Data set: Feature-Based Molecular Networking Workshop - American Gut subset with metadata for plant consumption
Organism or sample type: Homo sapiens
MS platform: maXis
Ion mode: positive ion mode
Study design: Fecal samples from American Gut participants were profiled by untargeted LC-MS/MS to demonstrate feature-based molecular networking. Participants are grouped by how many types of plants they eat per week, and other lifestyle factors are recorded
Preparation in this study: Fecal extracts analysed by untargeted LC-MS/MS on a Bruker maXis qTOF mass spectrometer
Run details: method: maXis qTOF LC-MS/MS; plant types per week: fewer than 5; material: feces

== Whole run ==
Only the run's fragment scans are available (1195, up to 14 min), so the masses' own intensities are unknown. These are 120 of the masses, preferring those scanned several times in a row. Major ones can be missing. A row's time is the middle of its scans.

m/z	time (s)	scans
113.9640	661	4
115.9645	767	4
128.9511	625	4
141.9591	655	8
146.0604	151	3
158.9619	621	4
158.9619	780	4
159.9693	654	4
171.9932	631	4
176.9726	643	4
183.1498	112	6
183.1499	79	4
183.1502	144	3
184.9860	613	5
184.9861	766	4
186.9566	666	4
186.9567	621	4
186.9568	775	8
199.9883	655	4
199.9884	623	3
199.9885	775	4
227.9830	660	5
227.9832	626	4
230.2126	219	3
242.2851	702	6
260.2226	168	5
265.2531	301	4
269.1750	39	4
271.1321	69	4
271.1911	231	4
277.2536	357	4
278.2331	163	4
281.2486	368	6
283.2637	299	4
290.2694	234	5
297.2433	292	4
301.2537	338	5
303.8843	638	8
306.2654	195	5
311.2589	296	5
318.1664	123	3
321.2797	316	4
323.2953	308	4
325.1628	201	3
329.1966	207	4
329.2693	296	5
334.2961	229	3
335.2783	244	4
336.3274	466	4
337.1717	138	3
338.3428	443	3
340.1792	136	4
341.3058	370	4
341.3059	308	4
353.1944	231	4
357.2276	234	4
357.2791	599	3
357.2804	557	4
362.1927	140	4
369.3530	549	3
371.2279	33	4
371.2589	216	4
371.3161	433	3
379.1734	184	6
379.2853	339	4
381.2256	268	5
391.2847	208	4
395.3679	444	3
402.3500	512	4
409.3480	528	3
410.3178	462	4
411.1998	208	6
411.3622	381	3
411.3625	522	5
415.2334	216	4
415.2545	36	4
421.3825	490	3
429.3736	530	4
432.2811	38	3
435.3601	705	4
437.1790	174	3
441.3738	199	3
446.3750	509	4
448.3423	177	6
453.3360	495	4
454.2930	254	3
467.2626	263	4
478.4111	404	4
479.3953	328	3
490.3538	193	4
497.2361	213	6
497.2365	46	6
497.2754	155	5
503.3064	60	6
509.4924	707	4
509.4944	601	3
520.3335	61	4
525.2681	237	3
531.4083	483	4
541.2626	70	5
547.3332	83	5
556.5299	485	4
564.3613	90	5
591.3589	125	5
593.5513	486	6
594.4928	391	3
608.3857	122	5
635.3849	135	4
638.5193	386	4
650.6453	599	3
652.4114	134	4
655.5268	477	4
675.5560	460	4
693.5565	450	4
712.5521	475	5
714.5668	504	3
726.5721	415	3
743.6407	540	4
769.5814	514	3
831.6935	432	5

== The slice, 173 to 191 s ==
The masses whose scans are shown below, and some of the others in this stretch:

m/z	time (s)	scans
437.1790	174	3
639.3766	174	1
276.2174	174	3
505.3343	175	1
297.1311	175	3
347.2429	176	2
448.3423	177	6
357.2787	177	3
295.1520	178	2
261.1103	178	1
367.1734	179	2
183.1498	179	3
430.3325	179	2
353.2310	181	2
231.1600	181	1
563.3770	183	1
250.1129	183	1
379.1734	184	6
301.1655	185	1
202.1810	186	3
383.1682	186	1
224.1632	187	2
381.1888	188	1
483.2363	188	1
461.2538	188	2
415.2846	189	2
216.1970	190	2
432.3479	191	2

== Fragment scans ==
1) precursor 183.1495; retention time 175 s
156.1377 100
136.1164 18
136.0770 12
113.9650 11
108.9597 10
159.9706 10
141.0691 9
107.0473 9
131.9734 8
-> Ion C10H19N2O+, likely [M+H]+ of C10H18N2O; structure open. This scan alone may not settle the call.
Fragment ions:
- 156.1377 C9H18NO+

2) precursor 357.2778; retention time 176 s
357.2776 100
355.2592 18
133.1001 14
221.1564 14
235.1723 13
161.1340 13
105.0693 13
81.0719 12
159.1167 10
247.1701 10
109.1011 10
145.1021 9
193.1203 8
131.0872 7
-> The ion is C24H37O2+. This scan alone may not settle the call.

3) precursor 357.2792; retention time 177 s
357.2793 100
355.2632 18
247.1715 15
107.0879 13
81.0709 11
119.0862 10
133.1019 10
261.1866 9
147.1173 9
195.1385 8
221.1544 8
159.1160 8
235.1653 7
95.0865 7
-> The ion is C24H37O2+.

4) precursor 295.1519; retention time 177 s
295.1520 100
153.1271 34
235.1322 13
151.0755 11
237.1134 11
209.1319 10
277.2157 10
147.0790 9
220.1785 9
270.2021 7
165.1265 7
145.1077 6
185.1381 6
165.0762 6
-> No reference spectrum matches. No confident formula. Mass differences fit C2H4O2 to 235.1322. Fragments with one fitting formula: 145.1077 C5H13N4O+.

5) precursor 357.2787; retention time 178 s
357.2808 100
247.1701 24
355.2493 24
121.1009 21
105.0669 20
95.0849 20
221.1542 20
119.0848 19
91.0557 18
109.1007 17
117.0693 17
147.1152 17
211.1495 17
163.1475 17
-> The ion is C24H37O2+.

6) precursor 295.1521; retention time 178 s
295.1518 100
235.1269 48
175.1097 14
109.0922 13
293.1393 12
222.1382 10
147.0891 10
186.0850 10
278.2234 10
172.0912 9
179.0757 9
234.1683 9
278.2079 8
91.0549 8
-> The ion is C14H24NaO5+. This scan alone may not settle the call.

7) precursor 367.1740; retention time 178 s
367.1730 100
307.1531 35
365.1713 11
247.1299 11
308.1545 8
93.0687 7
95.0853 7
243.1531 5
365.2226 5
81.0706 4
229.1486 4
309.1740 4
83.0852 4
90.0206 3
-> Best ion formula, uncertain: C17H28NaO7+.
Fragment ions:
- 81.0706 C6H9+
- 83.0852 C6H11+
- 95.0853 C7H11+
- 247.1299 C13H20NaO3+
- 307.1531 C15H24NaO5+
- 367.1730 C17H28NaO7+ precursor

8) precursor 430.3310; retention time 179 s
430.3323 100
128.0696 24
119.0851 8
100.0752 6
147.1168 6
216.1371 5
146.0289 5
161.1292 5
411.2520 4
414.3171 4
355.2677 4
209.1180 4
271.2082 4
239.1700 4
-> Best ion formula, uncertain: C27H44NO3+. This scan alone may not settle the call.

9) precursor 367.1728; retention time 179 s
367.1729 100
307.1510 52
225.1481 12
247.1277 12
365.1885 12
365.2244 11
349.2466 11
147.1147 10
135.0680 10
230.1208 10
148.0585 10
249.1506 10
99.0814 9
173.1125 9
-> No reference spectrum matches. No confident formula. Mass differences fit C2H4O2 to 307.1510. Fragments with one fitting formula: 99.0814 C6H11O+.

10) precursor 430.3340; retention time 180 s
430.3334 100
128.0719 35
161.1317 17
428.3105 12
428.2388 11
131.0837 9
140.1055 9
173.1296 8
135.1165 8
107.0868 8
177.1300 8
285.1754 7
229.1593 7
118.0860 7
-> Best ion formula, uncertain: C27H44NO3+.

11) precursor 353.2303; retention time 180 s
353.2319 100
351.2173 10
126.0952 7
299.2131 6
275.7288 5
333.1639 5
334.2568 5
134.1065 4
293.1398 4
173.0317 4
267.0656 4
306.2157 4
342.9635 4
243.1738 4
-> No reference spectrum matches. No confident formula.

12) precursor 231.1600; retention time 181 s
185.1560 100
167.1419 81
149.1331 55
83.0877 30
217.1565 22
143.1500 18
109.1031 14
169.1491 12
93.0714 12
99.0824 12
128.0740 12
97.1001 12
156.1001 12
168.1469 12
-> Best ion formula, uncertain: C12H23O4+. This scan alone may not settle the call.

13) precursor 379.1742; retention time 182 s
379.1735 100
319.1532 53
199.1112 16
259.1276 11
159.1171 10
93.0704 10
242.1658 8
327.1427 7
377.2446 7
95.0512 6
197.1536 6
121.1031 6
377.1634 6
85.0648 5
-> Ion C18H28NaO7+, likely [M+Na]+ of C18H28O7; structure open. Likely class: Carboxylic acids and derivatives. This scan alone may not settle the call.
Fragment ions:
- 85.0648 C5H9O+
- 93.0704 C7H9+
- 159.1171 C12H15+
- 197.1536 C12H21O2+
- 319.1532 C16H24NaO5+
- 379.1735 C18H28NaO7+ precursor

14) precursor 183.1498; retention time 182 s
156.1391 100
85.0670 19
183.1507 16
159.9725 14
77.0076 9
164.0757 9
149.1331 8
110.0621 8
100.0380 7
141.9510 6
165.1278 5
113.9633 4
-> Ion C10H19N2O+, likely [M+H]+ of C10H18N2O; structure open. This scan alone may not settle the call.
Fragment ions:
- 156.1391 C9H18NO+
- 183.1507 C10H19N2O+ precursor

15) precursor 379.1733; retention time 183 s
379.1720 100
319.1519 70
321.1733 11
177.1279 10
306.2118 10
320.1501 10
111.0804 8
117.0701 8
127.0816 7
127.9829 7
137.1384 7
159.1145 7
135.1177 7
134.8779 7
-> Best ion formula, uncertain: C18H28NaO7+.
Fragment ions:
- 111.0804 C7H11O+
- 117.0701 C9H9+
- 135.1177 C10H15+
- 177.1279 C12H17O+
- 319.1519 C16H24NaO5+
- 379.1720 C18H28NaO7+ precursor

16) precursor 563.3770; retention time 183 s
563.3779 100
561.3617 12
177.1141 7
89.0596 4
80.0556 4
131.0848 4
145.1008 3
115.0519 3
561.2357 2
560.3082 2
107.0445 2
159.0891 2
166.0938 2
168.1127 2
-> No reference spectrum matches. No confident formula. Fragments with one fitting formula: 89.0596 C4H9O2+.

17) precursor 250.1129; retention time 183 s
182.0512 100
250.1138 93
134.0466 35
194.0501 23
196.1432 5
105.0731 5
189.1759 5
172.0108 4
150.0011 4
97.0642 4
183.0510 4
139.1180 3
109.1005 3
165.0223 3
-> Ion C11H16N5S+, likely [M+H]+ of C11H15N5S; structure open. Likely class: Imidazopyrimidines.
Fragment ions:
- 105.0731 C5H13S+
- 134.0466 C5H4N5+
- 182.0512 C6H8N5S+
- 194.0501 C7H8N5S+
- 250.1138 C11H16N5S+ precursor
Ranked candidates for C11H15N5S [M+H]+:
- N-(3-methylbut-2-enyl)-2-methylsulfanyl-7H-purin-6-amine, CSc1nc(NCC=C(C)C)c2[nH]cnc2n1 0.34
- other 0.66

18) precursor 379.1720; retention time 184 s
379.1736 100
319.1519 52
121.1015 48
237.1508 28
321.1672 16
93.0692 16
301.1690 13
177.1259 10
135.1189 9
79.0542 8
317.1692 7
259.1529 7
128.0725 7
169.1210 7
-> Ion C18H28NaO7+, likely [M+Na]+ of C18H28O7; structure open. Likely class: Carboxylic acids and derivatives. This scan alone may not settle the call.
Fragment ions:
- 79.0542 C6H7+
- 93.0692 C7H9+
- 121.1015 C9H13+
- 169.1210 C8H18NaO2+
- 177.1259 C10H18NaO+
- 237.1508 C14H21O3+
- 319.1519 C16H24NaO5+
- 321.1672 C16H26NaO5+
- 379.1736 C18H28NaO7+ precursor

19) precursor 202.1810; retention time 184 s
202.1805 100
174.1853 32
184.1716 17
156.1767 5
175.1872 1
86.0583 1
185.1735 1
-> Ion C11H24NO2+, likely [M+H]+ of C11H23NO2; structure open. This scan alone may not settle the call.
Fragment ions:
- 174.1853 C10H24NO+
- 202.1805 C11H24NO2+ precursor
Ranked candidates for C11H23NO2 [M+H]+:
- 11-aminoundecanoicacid, NCCCCCCCCCCC(=O)O 0.27
- other 0.73

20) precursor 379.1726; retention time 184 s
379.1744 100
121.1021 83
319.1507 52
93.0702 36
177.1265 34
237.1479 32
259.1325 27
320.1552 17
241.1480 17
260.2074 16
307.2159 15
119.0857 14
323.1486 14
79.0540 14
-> Ion C18H28NaO7+, likely [M+Na]+ of C18H28O7; structure open. Likely class: Carboxylic acids and derivatives. This scan alone may not settle the call.
Fragment ions:
- 79.0540 C6H7+
- 93.0702 C7H9+
- 119.0857 C9H11+
- 121.1021 C9H13+
- 319.1507 C16H24NaO5+
- 379.1744 C18H28NaO7+ precursor

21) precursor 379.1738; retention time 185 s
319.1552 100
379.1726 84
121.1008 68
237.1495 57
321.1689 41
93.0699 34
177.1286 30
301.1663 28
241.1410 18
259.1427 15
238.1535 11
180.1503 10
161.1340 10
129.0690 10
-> Ion C18H28NaO7+, likely [M+Na]+ of C18H28O7; structure open. Likely class: Carboxylic acids and derivatives.
Fragment ions:
- 93.0699 C7H9+
- 121.1008 C9H13+
- 129.0690 C10H9+
- 161.1340 C12H17+
- 177.1286 C12H17O+
- 237.1495 C14H21O3+
- 241.1410 C11H22NaO4+
- 301.1663 C15H25O6+
- 319.1552 C18H23O5+
- 379.1726 C18H28NaO7+ precursor

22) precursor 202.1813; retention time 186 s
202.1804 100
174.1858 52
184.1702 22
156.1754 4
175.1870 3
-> Ion C11H24NO2+, likely [M+H]+ of C11H23NO2; structure open.
Fragment ions:
- 156.1754 C10H22N+
- 174.1858 C10H24NO+
- 184.1702 C11H22NO+
- 202.1804 C11H24NO2+ precursor
Ranked candidates for C11H23NO2 [M+H]+:
- CCCCCCCCN(C=O)CCO (in silico) 0.18
- other 0.82

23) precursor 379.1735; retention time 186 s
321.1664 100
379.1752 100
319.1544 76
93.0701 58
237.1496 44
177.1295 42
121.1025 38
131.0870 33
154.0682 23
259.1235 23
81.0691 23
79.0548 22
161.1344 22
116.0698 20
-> Ion C18H28NaO7+, likely [M+Na]+ of C18H28O7; structure open. Likely class: Carboxylic acids and derivatives. This scan alone may not settle the call.
Fragment ions:
- 79.0548 C6H7+
- 81.0691 C6H9+
- 93.0701 C7H9+
- 121.1025 C9H13+
- 131.0870 C10H11+
- 237.1496 C14H21O3+
- 321.1664 C16H26NaO5+
- 379.1752 C18H28NaO7+ precursor

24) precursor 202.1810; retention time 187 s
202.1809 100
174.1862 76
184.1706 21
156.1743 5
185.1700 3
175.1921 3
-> Ion C11H24NO2+, likely [M+H]+ of C11H23NO2; structure open.
Fragment ions:
- 156.1743 C10H22N+
- 174.1862 C10H24NO+
- 184.1706 C11H22NO+
- 202.1809 C11H24NO2+ precursor
Ranked candidates for C11H23NO2 [M+H]+:
- CCCCCCCCN(C=O)CCO (in silico) 0.18
- other 0.82

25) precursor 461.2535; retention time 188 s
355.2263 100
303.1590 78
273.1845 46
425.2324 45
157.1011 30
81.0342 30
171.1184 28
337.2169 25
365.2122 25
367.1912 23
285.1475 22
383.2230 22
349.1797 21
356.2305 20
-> Ion C26H37O7+, likely [M+H]+ of C26H36O7; structure open.
Fragment ions:
- 81.0342 C5H5O+
- 157.1011 C12H13+
- 171.1184 C13H15+
- 273.1845 C18H25O2+
- 285.1475 C18H21O3+
- 303.1590 C18H23O4+
- 337.2169 C23H29O2+
- 349.1797 C23H25O3+
- 355.2263 C23H31O3+
- 365.2122 C24H29O3+
- 367.1912 C23H27O4+
- 383.2230 C24H31O4+
- 425.2324 C26H33O5+

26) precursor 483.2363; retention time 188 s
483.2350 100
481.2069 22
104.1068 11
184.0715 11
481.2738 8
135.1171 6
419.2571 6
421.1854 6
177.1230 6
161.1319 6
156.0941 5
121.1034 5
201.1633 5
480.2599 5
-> Comes out with scan 25, and the two masses fit one molecule, C26H36O7, as [M+H]+ there and [M+Na]+ here. Without that clue: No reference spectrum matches. No confident formula. Fragments with one fitting formula: 135.1171 C10H15+, 104.1068 C5H14NO+.

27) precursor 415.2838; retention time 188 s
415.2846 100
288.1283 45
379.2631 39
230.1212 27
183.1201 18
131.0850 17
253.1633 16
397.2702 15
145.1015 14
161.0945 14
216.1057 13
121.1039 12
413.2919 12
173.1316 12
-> Best ion formula, uncertain: C26H39O4+.

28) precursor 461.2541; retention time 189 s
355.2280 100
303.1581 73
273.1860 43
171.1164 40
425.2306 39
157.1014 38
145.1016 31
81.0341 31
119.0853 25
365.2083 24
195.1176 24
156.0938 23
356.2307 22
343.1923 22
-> Ion C26H37O7+, likely [M+H]+ of C26H36O7; structure open.
Fragment ions:
- 81.0341 C5H5O+
- 119.0853 C9H11+
- 145.1016 C11H13+
- 156.0938 C12H12+•
- 157.1014 C12H13+
- 171.1164 C13H15+
- 195.1176 C15H15+
- 273.1860 C18H25O2+
- 303.1581 C18H23O4+
- 343.1923 C21H27O4+
- 355.2280 C23H31O3+
- 425.2306 C26H33O5+

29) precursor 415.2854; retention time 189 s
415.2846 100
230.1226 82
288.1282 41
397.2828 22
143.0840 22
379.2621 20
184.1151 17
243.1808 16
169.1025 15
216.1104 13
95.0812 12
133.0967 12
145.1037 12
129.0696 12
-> Best ion formula, uncertain: C26H39O4+. Much of the strong signal is not assigned to this ion.

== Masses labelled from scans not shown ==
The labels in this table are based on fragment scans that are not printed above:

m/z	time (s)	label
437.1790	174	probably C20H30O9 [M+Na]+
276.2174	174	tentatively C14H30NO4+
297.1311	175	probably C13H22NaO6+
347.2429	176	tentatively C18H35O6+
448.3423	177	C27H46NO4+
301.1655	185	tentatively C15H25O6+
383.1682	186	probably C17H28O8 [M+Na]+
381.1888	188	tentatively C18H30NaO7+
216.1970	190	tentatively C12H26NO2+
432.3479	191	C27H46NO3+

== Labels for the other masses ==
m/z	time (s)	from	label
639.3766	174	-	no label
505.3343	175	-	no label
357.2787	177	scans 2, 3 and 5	probably C24H37O2+
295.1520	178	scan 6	probably C14H24NaO5+
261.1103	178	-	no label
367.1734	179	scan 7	tentatively C17H28NaO7+
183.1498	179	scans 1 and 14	probably C10H18N2O [M+H]+
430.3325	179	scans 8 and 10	tentatively C27H44NO3+
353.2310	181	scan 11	no label
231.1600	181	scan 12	tentatively C12H23O4+
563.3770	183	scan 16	no label
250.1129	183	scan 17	probably C11H15N5S [M+H]+
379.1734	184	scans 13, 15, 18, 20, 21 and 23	probably C18H28O7 [M+Na]+
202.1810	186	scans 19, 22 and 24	probably C11H23NO2 [M+H]+
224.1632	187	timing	probably [M+Na]+ of the molecule that gives 202.1810 (C11H23NO2)
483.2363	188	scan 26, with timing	probably [M+Na]+ of the molecule that gives 461.2538 (C26H36O7)
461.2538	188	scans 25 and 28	probably C26H36O7 [M+H]+
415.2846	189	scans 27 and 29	tentatively C26H39O4+

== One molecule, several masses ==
- At 186 s, 2 masses probably come from one molecule, C11H23NO2: 202.1810 [M+H]+ and 224.1632 [M+Na]+.
- At 188 s, 2 masses probably come from one molecule, C26H36O7: 461.2538 [M+H]+ and 483.2363 [M+Na]+.